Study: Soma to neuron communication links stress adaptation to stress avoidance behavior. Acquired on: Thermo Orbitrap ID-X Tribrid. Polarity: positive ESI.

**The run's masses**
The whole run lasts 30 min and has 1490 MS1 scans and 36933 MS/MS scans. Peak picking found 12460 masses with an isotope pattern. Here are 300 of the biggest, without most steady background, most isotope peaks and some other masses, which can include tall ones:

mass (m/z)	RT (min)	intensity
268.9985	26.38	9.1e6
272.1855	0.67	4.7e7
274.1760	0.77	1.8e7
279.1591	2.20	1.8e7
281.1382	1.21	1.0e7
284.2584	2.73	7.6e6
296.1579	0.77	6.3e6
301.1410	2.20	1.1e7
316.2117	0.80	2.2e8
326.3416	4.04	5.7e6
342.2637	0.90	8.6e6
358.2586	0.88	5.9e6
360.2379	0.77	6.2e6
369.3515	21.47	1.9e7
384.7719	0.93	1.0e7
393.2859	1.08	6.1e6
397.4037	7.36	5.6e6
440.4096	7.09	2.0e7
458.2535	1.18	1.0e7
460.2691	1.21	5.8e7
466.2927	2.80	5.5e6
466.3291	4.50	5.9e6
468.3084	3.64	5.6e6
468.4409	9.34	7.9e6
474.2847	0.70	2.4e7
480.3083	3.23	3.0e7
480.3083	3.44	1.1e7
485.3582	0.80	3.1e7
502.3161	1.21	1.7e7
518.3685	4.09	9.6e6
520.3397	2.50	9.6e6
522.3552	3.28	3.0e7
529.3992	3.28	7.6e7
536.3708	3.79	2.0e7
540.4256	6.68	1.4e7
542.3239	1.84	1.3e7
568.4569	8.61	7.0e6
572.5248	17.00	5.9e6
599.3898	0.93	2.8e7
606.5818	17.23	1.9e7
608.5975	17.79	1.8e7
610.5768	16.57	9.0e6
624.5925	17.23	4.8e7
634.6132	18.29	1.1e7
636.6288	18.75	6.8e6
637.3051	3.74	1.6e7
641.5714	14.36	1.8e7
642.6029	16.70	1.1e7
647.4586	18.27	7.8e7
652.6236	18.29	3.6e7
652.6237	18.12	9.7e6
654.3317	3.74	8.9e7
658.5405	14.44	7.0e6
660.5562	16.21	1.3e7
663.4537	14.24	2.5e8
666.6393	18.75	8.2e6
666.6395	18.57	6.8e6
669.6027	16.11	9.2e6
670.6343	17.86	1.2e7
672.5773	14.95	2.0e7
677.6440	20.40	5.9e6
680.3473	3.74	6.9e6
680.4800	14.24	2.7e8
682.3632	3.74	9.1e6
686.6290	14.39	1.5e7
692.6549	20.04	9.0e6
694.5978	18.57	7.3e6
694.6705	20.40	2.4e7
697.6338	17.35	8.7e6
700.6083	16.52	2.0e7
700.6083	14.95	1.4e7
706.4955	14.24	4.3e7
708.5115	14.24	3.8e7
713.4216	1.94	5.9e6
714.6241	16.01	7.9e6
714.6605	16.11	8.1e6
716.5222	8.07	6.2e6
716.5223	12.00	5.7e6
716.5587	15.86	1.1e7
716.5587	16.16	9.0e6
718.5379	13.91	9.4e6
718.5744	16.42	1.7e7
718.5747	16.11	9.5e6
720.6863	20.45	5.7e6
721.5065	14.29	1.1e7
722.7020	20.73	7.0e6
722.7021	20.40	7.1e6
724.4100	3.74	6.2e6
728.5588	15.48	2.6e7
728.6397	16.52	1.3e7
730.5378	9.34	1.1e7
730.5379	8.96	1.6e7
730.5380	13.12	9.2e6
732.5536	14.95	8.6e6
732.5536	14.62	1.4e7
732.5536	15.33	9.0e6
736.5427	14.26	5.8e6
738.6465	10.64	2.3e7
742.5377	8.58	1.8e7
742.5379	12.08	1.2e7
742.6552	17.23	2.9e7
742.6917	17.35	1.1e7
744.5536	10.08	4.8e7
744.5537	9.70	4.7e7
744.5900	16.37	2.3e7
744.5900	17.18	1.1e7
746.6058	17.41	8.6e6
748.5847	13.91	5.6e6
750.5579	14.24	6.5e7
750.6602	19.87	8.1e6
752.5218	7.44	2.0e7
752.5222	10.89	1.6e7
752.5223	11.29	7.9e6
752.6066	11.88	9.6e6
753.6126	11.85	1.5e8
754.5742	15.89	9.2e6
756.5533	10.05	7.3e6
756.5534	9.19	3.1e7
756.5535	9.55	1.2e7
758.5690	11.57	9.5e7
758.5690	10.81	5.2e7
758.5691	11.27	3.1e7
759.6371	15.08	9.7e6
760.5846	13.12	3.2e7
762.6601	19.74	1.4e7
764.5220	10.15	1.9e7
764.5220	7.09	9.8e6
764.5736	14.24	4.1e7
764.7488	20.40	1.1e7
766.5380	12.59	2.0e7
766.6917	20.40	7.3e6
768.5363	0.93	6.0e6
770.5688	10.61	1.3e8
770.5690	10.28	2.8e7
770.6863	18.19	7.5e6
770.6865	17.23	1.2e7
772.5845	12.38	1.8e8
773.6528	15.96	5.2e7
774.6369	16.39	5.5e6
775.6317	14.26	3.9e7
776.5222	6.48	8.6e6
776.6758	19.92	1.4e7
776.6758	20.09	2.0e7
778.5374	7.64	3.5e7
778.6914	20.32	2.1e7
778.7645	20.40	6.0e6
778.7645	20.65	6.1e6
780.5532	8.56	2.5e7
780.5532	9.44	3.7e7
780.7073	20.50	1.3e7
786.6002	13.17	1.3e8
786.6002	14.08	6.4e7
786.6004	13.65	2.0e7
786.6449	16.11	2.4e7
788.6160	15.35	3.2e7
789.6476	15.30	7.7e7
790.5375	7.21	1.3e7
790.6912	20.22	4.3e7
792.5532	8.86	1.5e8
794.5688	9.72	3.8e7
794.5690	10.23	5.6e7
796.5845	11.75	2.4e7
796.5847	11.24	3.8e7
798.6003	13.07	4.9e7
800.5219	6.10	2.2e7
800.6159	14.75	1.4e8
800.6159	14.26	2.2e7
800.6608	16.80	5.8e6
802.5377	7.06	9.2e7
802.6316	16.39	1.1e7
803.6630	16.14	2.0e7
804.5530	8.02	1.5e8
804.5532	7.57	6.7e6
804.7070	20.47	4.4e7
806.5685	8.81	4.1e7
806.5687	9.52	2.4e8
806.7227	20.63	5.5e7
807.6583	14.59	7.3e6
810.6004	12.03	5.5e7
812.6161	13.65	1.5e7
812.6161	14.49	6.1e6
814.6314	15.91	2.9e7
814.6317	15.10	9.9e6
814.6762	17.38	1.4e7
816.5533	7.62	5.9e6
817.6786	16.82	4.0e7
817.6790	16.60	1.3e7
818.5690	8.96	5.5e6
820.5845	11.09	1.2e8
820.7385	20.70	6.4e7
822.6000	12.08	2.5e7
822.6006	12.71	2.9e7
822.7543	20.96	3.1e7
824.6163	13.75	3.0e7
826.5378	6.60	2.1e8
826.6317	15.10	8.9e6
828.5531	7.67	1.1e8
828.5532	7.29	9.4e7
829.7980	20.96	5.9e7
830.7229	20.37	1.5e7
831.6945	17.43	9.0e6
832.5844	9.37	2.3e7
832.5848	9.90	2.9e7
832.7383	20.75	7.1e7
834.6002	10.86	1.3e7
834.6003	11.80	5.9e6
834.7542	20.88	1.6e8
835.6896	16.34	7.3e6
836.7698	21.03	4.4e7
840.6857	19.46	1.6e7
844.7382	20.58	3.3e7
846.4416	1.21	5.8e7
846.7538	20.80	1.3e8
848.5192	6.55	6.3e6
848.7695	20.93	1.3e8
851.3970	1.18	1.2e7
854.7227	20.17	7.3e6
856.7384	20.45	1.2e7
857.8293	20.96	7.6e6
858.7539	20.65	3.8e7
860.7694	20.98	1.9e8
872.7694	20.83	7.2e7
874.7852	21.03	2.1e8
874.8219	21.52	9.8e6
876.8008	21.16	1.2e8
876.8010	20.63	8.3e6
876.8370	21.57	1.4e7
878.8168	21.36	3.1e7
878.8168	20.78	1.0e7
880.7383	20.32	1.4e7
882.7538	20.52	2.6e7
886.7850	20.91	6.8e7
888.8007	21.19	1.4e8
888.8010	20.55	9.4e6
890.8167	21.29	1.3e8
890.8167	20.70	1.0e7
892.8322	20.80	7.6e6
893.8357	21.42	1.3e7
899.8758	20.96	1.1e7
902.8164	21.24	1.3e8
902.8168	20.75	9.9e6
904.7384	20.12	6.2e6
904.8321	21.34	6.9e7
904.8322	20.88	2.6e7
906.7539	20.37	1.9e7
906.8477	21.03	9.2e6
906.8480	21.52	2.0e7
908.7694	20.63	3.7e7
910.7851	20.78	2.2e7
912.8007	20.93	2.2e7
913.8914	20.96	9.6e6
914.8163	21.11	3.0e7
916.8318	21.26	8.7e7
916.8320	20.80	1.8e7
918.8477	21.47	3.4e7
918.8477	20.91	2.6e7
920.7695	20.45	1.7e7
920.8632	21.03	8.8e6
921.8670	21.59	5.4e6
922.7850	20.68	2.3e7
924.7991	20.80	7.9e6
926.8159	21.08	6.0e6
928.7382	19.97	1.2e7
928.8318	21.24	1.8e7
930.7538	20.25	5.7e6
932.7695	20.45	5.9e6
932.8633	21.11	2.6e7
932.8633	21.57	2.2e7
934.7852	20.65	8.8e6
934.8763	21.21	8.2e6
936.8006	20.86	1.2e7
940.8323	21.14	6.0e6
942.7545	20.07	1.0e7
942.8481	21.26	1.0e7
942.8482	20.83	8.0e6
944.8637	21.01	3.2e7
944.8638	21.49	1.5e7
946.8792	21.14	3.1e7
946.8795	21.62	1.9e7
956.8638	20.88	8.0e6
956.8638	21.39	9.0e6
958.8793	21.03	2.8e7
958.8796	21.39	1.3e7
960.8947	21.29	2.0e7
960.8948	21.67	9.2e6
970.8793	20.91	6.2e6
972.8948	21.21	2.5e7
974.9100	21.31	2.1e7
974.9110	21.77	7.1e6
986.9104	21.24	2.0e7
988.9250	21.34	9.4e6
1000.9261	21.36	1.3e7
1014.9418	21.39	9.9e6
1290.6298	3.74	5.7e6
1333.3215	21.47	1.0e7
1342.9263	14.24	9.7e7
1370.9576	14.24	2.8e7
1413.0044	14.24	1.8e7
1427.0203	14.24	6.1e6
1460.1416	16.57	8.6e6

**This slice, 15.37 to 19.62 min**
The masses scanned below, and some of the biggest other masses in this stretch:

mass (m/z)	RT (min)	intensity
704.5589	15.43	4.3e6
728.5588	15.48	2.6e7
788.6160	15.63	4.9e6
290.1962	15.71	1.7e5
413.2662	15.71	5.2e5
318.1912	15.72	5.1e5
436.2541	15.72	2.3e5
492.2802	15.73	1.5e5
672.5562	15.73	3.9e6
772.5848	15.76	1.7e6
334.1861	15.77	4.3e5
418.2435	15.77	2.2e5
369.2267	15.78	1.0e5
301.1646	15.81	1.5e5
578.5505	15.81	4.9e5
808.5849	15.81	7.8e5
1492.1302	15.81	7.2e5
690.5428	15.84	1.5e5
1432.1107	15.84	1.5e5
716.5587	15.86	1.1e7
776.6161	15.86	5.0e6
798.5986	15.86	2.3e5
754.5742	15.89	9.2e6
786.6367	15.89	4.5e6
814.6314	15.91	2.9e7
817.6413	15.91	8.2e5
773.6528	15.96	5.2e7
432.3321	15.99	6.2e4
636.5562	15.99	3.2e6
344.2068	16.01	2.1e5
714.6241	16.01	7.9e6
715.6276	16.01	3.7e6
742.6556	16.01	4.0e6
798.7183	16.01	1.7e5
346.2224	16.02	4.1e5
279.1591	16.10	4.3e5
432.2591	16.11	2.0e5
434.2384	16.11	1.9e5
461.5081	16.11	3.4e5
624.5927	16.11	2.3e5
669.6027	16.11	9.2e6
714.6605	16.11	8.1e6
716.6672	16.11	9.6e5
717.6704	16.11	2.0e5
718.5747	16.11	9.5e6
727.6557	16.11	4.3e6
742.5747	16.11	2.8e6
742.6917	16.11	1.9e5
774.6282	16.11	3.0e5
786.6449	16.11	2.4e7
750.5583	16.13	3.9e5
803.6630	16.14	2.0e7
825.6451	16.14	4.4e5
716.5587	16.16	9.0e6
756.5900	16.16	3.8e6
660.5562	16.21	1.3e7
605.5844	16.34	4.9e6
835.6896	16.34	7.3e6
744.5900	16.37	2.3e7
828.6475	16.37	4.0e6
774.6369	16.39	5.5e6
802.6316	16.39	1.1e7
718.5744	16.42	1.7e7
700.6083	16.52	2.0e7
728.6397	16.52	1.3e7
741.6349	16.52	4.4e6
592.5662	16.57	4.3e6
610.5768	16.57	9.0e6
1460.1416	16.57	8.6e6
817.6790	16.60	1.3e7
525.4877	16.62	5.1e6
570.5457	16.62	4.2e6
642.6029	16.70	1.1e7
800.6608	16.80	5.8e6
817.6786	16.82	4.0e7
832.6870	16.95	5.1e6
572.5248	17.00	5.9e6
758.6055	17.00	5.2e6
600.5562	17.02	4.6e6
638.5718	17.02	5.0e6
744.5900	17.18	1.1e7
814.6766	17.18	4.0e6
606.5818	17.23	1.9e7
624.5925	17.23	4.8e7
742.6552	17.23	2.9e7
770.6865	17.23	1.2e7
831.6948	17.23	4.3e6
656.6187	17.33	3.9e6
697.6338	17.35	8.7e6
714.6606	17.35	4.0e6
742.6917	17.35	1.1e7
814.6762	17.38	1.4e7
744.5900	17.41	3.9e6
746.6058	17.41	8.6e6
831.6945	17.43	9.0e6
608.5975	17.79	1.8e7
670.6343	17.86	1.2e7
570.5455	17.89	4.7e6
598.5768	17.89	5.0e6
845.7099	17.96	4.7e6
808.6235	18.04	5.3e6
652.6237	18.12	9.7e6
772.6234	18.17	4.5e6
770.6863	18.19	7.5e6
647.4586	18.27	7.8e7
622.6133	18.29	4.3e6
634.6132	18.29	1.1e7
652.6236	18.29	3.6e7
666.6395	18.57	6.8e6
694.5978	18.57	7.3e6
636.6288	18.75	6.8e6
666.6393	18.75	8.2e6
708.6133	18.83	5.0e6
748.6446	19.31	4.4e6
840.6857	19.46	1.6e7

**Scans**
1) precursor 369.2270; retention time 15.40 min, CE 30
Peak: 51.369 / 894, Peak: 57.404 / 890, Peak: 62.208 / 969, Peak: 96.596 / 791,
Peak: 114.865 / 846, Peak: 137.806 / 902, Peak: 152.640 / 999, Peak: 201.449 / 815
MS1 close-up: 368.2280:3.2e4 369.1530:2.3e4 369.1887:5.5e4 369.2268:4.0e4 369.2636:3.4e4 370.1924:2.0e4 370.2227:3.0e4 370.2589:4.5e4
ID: Ion formula probably C20H33O6+. This ion alone may not settle the call. Much of the strong signal is not assigned to this ion. The spectrum may be mixed.

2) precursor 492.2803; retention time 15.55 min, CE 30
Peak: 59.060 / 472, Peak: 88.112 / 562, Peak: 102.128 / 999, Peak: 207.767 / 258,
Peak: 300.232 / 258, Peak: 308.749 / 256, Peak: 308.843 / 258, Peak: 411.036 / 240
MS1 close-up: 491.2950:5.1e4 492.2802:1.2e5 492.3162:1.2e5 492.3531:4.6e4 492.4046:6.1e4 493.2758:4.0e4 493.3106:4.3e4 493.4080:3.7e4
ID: Fragments with one fitting formula: 102.128 C6H16N+, 88.112 C5H14N+, 59.060 C2H7N2+. The spectrum may be mixed.

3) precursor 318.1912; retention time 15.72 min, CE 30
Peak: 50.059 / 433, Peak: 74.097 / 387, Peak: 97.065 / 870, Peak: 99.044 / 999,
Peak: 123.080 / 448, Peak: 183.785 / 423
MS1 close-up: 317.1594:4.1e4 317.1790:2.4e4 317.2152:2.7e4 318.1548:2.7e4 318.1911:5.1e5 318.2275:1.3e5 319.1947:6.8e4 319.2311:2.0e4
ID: Composition C15H28NO6+; not identified further. A better scan would help confirm this. Confidence 0.92.
Assigned peaks: m/z 123.080 C8H11O+ | m/z 99.044 C5H7O2+ | m/z 97.065 C6H9O+ | m/z 74.097 C4H12N+

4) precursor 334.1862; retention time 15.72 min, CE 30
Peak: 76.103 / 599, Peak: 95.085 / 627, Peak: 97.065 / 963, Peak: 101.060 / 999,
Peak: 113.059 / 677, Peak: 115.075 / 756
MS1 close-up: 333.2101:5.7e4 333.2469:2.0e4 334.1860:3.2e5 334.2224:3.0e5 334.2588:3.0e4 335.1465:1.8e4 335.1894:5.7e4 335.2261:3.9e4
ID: Ion formula probably C15H28NO7+. Confidence 0.64. The spectrum may be mixed.
Assigned peaks: m/z 115.075 C6H11O2+ | m/z 113.059 C6H9O2+ | m/z 101.060 C5H9O2+ | m/z 97.065 C6H9O+ | m/z 95.085 C7H11+

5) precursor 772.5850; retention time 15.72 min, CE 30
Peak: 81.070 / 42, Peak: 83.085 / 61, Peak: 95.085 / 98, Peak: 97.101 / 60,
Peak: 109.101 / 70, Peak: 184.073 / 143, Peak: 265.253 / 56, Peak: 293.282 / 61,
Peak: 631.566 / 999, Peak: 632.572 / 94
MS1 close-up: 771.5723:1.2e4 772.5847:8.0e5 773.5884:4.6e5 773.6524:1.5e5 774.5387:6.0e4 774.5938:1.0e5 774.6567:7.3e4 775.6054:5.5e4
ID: Composition C43H83NO8P+; not identified further. Confidence 1.00. Likely class: Glycerophospholipids.
Assigned peaks: m/z 631.566 C41H75O4+ | m/z 293.282 C20H37O+ | m/z 265.253 C18H33O+ | m/z 184.073 C5H15NO4P+ | m/z 109.101 C8H13+ | m/z 97.101 C7H13+ | m/z 95.085 C7H11+ | m/z 83.085 C6H11+ | m/z 81.070 C6H9+

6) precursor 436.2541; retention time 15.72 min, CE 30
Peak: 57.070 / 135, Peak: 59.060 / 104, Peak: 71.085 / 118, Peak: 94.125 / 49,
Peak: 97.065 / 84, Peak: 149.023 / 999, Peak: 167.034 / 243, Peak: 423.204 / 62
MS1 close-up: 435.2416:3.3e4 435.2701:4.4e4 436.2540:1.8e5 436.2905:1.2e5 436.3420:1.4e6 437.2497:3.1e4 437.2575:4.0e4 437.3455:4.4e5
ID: Fragments with one fitting formula: 71.085 C5H11+, 59.060 C2H7N2+, 57.070 C4H9+. The spectrum may be mixed.

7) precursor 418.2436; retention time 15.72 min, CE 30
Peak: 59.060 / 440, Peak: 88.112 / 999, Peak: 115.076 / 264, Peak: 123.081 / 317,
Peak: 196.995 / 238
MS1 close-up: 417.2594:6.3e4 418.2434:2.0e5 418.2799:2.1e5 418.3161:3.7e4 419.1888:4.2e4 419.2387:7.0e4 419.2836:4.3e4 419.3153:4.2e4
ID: Fragments with one fitting formula: 123.081 C8H11O+, 88.112 C5H14N+, 59.060 C2H7N2+. The spectrum may be mixed.

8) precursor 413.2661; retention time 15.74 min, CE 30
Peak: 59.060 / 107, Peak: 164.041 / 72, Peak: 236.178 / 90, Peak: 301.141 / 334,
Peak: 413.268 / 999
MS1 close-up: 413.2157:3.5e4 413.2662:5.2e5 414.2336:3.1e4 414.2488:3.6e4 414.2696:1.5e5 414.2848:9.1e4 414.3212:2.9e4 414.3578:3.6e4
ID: Likely formula C24H38O4 ([M+Na]+, ion C24H38NaO4+). Confidence 0.74. Likely class: Benzene and substituted derivatives. A better scan would help confirm this.
Assigned peaks: m/z 413.268 C24H38NaO4+ (precursor) | m/z 301.141 C16H22NaO4+
Possible structures for C24H38O4 [M+Na]+ (probability): Dioctyl Phthalate, CCCCCCCCOC(=O)c1ccccc1C(=O)OCCCCCCCC, p=0.29 | Diisooctyl phthalate, CC(C)CCCCCOC(=O)c1ccccc1C(=O)OCCCCCC(C)C, p=0.06 | none of these, p=0.65

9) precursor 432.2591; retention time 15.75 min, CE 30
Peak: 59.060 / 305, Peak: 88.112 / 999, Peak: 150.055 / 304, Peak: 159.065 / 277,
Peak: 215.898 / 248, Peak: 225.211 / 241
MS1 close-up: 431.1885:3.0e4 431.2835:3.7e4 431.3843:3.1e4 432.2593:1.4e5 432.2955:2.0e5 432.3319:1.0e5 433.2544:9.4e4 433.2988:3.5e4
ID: Fragments with one fitting formula: 159.065 C7H11O4+, 88.112 C5H14N+, 59.060 C2H7N2+. The spectrum may be mixed.

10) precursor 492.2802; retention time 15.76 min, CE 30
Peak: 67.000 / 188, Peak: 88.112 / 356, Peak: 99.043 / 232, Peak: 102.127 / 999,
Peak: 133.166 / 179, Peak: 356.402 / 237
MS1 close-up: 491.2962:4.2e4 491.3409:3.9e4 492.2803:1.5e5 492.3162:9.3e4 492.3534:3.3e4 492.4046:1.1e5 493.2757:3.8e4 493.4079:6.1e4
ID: Fragments with one fitting formula: 102.127 C6H16N+, 99.043 C5H7O2+, 88.112 C5H14N+. Formula candidates: C23H42NO10+, score 0.41. The spectrum may be mixed.

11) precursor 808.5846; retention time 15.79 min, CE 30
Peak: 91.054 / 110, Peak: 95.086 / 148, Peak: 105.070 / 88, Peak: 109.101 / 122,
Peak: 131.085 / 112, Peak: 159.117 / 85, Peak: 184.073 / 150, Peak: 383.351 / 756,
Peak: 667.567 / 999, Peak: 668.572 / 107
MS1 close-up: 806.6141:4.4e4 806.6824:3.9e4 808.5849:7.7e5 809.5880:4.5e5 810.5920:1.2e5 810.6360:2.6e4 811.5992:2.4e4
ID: Composition C46H83NO8P+; not identified further. Confidence 1.00. Likely class: Glycerophospholipids.
Assigned peaks: m/z 383.351 C24H47O3+ | m/z 184.073 C5H15NO4P+ | m/z 159.117 C12H15+ | m/z 131.085 C10H11+ | m/z 109.101 C8H13+ | m/z 105.070 C8H9+ | m/z 95.086 C7H11+ | m/z 91.054 C7H7+

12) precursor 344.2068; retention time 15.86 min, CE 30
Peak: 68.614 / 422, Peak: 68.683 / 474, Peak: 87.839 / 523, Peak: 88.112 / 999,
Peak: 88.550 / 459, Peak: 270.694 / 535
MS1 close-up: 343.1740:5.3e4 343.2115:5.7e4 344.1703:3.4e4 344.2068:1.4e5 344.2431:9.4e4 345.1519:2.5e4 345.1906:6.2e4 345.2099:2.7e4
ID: Composition C17H30NO6+; not identified further. This ion alone may not settle the call. Much of the strong signal is not assigned to this ion. The spectrum may be mixed.

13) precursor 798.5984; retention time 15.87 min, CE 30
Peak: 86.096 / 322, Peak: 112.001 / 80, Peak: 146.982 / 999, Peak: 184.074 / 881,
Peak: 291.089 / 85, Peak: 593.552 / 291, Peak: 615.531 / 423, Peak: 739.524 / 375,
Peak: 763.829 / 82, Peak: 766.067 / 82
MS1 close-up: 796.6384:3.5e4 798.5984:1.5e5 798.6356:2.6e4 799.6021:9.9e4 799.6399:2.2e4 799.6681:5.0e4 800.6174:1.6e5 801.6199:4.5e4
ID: Composition C45H85NO8P+; not identified further. A better scan would help confirm this.

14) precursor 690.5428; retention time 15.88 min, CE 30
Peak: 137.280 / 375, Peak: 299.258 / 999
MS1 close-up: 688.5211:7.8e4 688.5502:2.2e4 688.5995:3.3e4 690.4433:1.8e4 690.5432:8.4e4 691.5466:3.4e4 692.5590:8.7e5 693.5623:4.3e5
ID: Composition C38H77NO7P+; not identified further. Confidence 0.97. Likely class: Glycerophospholipids. A better scan would help confirm this.
Assigned peaks: m/z 299.258 C18H35O3+

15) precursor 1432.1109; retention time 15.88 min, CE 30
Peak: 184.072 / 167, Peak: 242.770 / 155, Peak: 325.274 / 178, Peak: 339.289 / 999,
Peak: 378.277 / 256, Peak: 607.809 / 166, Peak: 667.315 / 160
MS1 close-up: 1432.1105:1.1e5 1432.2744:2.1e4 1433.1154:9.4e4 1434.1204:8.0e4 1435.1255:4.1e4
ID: Ion formula probably C80H157N2O14P2+.
Assigned peaks: m/z 378.277 C19H41NO4P+ | m/z 339.289 C21H39O3+ | m/z 325.274 C20H37O3+ | m/z 184.072 C5H15NO4P+

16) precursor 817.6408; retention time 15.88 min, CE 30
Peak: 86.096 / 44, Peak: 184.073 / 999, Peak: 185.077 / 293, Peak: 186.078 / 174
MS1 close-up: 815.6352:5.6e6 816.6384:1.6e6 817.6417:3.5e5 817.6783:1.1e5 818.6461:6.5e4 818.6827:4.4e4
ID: Ion formula probably C45H90N2O8P+. This ion alone may not settle the call. Confidence 0.86.
Assigned peaks: m/z 184.073 C5H15NO4P+ | m/z 86.096 C5H12N+

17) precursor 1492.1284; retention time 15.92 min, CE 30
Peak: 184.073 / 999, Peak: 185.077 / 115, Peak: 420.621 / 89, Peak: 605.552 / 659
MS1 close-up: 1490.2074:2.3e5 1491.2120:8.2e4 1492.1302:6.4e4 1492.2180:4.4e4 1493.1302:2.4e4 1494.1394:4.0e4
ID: Tentatively the lipid PE 36:1 (C41H80NO8P, [2M+H]+). This ion alone may not settle the call. Confidence 0.68.
Assigned peaks: m/z 184.073 C5H15NO4P+

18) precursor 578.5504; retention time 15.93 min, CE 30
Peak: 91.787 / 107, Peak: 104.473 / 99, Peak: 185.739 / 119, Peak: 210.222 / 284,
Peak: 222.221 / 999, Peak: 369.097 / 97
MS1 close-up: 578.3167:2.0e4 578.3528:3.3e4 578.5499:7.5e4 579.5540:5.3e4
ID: Likely the lipid Cer 37:2;O2 (C37H71NO3, [M+H]+). Confidence 0.72.
Assigned peaks: m/z 222.221 C15H28N+ | m/z 210.222 C14H28N+

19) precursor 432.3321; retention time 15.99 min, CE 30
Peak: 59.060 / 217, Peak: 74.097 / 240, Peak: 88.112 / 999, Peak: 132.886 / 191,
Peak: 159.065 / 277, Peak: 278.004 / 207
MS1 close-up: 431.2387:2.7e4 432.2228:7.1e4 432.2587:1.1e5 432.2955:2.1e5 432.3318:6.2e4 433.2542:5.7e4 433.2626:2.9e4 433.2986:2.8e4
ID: Ion formula probably C23H46NO6+. This spectrum alone may not be enough to confirm it. Confidence 0.58. The spectrum may be mixed.
Assigned peaks: m/z 159.065 C7H11O4+

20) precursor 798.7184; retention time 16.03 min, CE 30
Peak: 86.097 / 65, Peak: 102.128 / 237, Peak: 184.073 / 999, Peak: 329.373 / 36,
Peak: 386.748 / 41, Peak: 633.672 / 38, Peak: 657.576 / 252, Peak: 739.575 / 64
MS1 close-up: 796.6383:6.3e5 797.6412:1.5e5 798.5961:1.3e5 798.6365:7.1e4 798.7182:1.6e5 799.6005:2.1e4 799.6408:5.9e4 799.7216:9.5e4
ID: Fragments with one fitting formula: 102.128 C6H16N+, 86.097 C5H12N+. The spectrum may be mixed.

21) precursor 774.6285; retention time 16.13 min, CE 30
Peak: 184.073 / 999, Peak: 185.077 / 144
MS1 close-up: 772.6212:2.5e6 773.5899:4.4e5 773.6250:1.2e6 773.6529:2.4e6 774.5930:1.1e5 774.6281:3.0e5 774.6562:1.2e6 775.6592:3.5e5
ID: Likely the lipid PC O-36:2 (C44H86NO7P, [M+H]+). The selected precursor is its M+2 isotope peak. Confidence 0.82. The spectrum may be mixed.

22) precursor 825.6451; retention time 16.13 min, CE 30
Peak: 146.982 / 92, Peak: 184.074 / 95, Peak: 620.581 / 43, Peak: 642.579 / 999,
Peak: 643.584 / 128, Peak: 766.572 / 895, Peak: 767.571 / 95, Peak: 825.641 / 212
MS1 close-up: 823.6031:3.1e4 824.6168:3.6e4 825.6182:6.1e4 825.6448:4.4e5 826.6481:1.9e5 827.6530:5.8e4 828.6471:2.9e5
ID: Lipid SM 40:1;O3 (C45H91N2O7P, [M+Na]+); chains and positions are not fixed. Confidence 0.97.
Assigned peaks: m/z 825.641 C45H91N2NaO7P+ (precursor) | m/z 766.572 C42H82NNaO7P+ | m/z 642.579 C40H77NNaO3+ | m/z 146.982 C2H5NaO4P+

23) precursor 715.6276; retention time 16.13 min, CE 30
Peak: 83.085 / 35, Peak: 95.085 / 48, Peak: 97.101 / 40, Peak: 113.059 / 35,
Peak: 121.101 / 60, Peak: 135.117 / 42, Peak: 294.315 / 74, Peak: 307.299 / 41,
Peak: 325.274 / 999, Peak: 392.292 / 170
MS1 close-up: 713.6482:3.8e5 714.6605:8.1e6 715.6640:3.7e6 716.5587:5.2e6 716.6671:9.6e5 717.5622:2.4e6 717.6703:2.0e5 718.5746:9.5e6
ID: Ion formula probably C42H84NO7+. The selected precursor is its M+1 isotope peak. Confidence 0.73. The spectrum may be mixed.

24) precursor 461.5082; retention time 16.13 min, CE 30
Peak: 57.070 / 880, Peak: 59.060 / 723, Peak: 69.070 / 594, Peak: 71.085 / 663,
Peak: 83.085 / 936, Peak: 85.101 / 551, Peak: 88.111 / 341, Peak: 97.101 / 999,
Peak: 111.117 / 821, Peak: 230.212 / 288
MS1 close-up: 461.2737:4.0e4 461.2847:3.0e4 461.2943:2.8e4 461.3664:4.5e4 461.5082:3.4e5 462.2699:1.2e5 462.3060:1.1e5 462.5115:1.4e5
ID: Fragments with one fitting formula: 111.117 C8H15+, 97.101 C7H13+, 85.101 C6H13+, 83.085 C6H11+, 71.085 C5H11+, 69.070 C5H9+, 59.060 C2H7N2+, 57.070 C4H9+. The spectrum may be mixed.

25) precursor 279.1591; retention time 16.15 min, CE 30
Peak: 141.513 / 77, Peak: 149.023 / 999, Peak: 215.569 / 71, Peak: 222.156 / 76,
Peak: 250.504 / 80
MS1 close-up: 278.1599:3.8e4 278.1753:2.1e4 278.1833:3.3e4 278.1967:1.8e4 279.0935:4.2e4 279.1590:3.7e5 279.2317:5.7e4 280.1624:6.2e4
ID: Likely formula C16H22O4 ([M+H]+, ion C16H23O4+). Confidence 0.71. Likely class: Benzene and substituted derivatives. A better scan would help confirm this.
Assigned peaks: m/z 149.023 C8H5O3+

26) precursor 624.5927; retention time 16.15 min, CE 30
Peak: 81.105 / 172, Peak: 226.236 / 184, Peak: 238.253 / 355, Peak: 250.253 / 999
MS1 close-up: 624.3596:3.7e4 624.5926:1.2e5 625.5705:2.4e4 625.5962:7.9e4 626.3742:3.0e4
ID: Likely the lipid Cer 39:1;O3 (C39H77NO4, [M+H]+). Confidence 0.71.
Assigned peaks: m/z 250.253 C17H32N+ | m/z 238.253 C16H32N+

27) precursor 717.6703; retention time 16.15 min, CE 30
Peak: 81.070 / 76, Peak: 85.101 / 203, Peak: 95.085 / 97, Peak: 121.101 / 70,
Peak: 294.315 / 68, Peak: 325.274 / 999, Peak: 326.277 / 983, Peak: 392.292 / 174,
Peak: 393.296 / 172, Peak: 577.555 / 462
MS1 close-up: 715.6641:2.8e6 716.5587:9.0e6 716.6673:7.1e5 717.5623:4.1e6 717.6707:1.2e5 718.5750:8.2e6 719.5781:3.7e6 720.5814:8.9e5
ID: Fragments with one fitting formula: 121.101 C9H13+, 95.085 C7H11+, 85.101 C6H13+, 81.070 C6H9+. The spectrum may be mixed.

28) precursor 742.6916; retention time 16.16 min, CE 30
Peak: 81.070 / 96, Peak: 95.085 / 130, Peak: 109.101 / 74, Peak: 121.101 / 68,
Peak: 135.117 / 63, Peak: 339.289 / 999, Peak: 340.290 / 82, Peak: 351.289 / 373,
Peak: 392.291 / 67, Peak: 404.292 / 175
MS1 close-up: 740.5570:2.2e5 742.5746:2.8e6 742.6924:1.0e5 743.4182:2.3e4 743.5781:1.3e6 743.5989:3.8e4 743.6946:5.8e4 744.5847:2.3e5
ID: Formula candidates: C45H92NO6+, score 0.90. The first would be C45H88O6 as [M+NH4]+. Under C45H92NO6+: fragment formulas: 351.289 C22H39O3+, 339.289 C21H39O3+, 135.117 C10H15+, 121.101 C9H13+, 109.101 C8H13+, 95.085 C7H11+, 81.070 C6H9+. The spectrum may be mixed.

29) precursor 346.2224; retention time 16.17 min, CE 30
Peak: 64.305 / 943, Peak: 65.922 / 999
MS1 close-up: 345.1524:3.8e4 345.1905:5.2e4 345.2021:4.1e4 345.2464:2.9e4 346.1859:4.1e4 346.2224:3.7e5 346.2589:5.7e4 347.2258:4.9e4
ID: Ion formula probably C17H32NO6+. A better scan would help confirm this. Much of the strong signal is not assigned to this ion.

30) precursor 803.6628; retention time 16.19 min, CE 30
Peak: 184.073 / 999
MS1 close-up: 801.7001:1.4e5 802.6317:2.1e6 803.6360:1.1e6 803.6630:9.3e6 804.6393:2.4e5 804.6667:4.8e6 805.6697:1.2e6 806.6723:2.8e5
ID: Comes out with scan 22, and the two masses fit one molecule, C45H91N2O7P, as [M+Na]+ there and [M+H]+ here. The ion is then C45H92N2O7P+.
Assigned peaks: m/z 184.073 C5H15NO4P+

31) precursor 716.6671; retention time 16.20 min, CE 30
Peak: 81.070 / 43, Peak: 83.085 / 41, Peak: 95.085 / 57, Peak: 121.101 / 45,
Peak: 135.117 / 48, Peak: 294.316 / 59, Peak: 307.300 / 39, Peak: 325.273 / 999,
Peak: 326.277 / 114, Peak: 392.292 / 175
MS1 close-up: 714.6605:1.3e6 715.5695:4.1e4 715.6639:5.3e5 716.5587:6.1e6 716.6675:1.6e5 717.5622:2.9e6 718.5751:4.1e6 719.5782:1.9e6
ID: Fragments with one fitting formula: 95.085 C7H11+. Formula candidates: C43H91NO4P+, score 0.10. The spectrum may be mixed.

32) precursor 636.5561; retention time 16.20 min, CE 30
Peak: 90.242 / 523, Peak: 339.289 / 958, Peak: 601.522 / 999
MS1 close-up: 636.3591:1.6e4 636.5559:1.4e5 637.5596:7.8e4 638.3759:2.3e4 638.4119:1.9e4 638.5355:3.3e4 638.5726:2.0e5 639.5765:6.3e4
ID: Composition C39H74NO5+; not identified further. A better scan would help confirm this.

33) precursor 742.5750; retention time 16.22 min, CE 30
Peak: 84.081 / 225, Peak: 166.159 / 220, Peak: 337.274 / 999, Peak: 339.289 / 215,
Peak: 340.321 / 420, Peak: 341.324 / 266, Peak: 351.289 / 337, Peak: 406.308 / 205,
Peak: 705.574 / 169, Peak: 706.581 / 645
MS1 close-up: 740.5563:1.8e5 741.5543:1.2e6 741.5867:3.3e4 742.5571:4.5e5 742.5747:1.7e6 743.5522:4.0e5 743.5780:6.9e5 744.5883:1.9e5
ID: Ion formula probably C42H81NO7P+.
Assigned peaks: m/z 406.308 C21H45NO4P+ | m/z 351.289 C22H39O3+ | m/z 340.321 C21H42NO2+ | m/z 339.289 C21H39O3+ | m/z 337.274 C21H37O3+ | m/z 166.159 C11H20N+ | m/z 84.081 C5H10N+

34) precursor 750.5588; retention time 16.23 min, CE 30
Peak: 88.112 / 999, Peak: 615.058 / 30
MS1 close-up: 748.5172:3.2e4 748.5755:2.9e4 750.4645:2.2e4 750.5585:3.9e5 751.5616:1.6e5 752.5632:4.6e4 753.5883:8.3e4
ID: Fragments with one fitting formula: 88.112 C5H14N+. Formula candidates: C47H77NO4P+, score 0.15.

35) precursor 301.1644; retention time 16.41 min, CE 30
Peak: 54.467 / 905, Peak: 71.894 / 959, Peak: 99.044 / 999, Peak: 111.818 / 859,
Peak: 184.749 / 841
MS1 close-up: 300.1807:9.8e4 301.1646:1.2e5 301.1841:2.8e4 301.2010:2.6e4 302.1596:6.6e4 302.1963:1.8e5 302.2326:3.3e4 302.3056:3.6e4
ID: Ion formula probably C15H25O6+. This ion alone may not settle the call. Much of the strong signal is not assigned to this ion.

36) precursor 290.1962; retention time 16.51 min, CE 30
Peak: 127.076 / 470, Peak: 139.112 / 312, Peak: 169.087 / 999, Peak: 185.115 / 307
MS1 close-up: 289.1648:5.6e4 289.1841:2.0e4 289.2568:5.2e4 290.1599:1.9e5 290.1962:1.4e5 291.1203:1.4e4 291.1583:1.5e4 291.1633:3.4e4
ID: Ion formula probably C14H28NO5+. This spectrum alone may not be enough to confirm it. Much of the strong signal is not assigned to this ion. The spectrum may be mixed.

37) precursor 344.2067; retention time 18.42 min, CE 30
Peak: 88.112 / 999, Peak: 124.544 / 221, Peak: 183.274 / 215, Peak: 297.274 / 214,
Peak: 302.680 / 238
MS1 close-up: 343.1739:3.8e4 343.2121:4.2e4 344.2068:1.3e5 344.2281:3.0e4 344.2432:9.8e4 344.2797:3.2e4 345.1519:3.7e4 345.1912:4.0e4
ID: Ion formula probably C17H30NO6+. This ion alone may not settle the call. Confidence 0.86. The spectrum may be mixed.
Assigned peaks: m/z 88.112 C5H14N+

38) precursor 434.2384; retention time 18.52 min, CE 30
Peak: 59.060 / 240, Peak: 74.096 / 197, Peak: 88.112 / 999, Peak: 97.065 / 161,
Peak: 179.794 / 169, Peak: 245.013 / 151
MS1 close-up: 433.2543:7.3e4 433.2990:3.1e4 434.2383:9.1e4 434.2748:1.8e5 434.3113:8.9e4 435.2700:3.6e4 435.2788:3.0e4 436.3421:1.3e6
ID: Fragments with one fitting formula: 97.065 C6H9O+, 88.112 C5H14N+, 74.096 C4H12N+, 59.060 C2H7N2+. The spectrum may be mixed.

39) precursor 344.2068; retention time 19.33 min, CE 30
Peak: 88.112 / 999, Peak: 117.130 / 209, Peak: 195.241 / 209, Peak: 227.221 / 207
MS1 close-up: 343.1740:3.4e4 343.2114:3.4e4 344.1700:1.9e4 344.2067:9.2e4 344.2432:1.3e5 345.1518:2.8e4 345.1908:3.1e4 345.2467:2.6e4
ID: Ion formula probably C17H30NO6+. This ion alone may not settle the call. Confidence 0.84. The spectrum may be mixed.
Assigned peaks: m/z 88.112 C5H14N+

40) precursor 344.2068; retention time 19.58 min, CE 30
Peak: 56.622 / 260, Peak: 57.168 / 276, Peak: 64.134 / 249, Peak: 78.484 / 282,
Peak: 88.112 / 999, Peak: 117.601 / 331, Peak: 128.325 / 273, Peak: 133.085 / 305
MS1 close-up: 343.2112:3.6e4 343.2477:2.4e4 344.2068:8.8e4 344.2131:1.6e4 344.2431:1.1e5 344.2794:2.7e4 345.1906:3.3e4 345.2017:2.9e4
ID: Ion formula probably C17H30NO6+. This ion alone may not settle the call. Much of the strong signal is not assigned to this ion. The spectrum may be mixed.

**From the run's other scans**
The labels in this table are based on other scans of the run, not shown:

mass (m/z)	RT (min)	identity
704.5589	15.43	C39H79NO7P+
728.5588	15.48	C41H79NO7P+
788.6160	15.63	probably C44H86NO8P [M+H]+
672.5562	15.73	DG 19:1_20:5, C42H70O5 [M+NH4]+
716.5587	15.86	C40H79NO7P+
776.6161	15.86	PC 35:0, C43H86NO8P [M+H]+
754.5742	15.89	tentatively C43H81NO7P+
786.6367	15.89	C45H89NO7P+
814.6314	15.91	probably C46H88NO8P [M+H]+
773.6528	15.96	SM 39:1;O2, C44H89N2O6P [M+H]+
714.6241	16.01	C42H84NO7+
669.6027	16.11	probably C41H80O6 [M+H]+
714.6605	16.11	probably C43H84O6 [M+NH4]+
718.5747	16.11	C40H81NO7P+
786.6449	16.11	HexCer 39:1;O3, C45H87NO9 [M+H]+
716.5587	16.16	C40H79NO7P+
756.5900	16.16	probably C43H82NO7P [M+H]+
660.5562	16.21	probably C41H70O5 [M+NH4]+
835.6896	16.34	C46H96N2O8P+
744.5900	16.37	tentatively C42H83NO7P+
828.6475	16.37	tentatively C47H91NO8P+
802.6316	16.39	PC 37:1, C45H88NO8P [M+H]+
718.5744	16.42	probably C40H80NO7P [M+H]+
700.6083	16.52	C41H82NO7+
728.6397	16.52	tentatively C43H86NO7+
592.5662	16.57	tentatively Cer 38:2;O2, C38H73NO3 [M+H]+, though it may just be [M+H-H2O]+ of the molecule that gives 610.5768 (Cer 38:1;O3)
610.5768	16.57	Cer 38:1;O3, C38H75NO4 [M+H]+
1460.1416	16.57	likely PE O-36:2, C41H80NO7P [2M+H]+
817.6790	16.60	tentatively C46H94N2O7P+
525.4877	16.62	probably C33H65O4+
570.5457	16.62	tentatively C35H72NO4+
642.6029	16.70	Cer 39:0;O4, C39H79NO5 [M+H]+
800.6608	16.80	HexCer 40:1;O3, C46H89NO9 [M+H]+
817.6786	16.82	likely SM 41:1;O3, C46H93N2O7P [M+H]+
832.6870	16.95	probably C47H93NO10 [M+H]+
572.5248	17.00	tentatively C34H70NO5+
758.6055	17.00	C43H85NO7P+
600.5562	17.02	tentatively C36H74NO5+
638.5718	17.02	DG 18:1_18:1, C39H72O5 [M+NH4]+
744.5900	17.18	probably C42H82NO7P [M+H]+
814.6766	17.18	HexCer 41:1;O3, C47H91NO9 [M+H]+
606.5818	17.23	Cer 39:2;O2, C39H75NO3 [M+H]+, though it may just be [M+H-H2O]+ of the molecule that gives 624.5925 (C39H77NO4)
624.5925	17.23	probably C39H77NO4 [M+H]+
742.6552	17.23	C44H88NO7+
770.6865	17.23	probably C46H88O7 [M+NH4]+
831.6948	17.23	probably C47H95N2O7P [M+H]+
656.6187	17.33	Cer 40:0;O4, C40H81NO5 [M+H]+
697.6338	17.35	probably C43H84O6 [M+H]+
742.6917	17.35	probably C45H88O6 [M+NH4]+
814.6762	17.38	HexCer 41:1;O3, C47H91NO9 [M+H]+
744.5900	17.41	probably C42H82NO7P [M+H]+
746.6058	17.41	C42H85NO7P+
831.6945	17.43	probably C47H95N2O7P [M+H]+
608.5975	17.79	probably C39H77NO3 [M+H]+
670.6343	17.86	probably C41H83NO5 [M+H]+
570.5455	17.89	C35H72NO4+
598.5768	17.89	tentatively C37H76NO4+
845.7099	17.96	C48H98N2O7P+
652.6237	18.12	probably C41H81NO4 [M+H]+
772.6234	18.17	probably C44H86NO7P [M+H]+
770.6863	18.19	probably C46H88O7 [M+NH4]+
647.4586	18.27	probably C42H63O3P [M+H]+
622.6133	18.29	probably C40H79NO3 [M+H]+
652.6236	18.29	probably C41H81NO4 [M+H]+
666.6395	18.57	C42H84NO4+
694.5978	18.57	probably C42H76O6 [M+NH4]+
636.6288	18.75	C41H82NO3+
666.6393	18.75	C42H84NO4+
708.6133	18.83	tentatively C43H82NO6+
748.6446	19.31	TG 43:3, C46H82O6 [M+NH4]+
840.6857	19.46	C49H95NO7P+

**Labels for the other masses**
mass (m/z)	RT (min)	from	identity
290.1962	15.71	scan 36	tentatively C14H28NO5+ (the spectrum may be mixed)
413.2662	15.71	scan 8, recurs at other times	probably C24H38O4 [M+Na]+ (perhaps background, or a peak's tail)
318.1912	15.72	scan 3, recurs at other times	probably C15H28NO6+ (perhaps background, or a peak's tail)
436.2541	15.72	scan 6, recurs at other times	no label (perhaps background, or a peak's tail)
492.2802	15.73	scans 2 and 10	no label
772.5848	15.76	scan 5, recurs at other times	C43H83NO8P+ (perhaps background, or a peak's tail)
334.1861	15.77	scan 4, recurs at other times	tentatively C15H28NO7+ (the spectrum may be mixed) (perhaps background, or a peak's tail)
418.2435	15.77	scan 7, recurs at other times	no label (perhaps background, or a peak's tail)
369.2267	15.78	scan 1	tentatively C20H33O6+ (the spectrum may be mixed)
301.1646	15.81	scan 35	tentatively C15H25O6+ (the spectrum may be mixed)
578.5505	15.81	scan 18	likely Cer 37:2;O2, C37H71NO3 [M+H]+
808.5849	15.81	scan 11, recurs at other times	C46H83NO8P+ (perhaps background, or a peak's tail)
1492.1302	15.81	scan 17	tentatively PE 36:1, C41H80NO8P [2M+H]+
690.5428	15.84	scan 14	probably C38H77NO7P+
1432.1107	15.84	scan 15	tentatively C80H157N2O14P2+
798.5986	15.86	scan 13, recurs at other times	probably C45H85NO8P+ (perhaps background, or a peak's tail)
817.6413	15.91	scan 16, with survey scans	probably an isotope peak of 814.6314, and not the ion that its scan alone suggests
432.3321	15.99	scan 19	tentatively C23H46NO6+ (the spectrum may be mixed)
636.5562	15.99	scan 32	probably C39H74NO5+
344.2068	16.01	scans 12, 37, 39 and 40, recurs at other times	probably C17H30NO6+ (the spectrum may be mixed) (perhaps background, or a peak's tail)
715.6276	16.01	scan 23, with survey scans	probably an isotope peak of 714.6241
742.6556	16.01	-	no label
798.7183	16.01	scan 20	no label
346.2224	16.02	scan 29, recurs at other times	tentatively C17H32NO6+ (the spectrum may be mixed) (perhaps background, or a peak's tail)
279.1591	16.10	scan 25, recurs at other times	probably C16H22O4 [M+H]+ (perhaps background, or a peak's tail)
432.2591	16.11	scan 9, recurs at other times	no label (perhaps background, or a peak's tail)
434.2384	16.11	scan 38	no label
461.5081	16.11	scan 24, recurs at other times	no label (perhaps background, or a peak's tail)
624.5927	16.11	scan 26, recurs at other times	likely Cer 39:1;O3, C39H77NO4 [M+H]+ (perhaps background, or a peak's tail)
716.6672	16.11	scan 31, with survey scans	probably an isotope peak of 714.6605
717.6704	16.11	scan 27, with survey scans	probably an isotope peak of 714.6605
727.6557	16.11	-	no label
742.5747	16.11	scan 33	tentatively C42H81NO7P+
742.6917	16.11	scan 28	no label
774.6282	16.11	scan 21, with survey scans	probably an isotope peak of 772.6210
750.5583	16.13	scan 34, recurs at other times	no label (perhaps background, or a peak's tail)
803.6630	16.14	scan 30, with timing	probably [M+H]+ of the molecule that gives 825.6451 (SM 40:1;O3)
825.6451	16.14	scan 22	SM 40:1;O3, C45H91N2O7P [M+Na]+
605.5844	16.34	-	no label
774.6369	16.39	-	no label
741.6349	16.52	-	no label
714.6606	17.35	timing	probably [M+NH4]+ of the molecule that gives 697.6338 (C43H84O6)
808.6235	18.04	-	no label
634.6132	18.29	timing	probably [M+H-H2O]+ of the molecule that gives 652.6236 (C41H81NO4)

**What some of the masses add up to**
- At 16.14 min, 2 masses probably come from one molecule, SM 40:1;O3 (C45H91N2O7P): 825.6451 [M+Na]+ and 803.6630 [M+H]+.
- At 17.35 min, 2 masses probably come from one molecule, C43H84O6: 697.6338 [M+H]+ and 714.6606 [M+NH4]+.
- At 18.29 min, 2 masses probably come from one molecule, C41H81NO4: 652.6236 [M+H]+ and 634.6132 [M+H-H2O]+.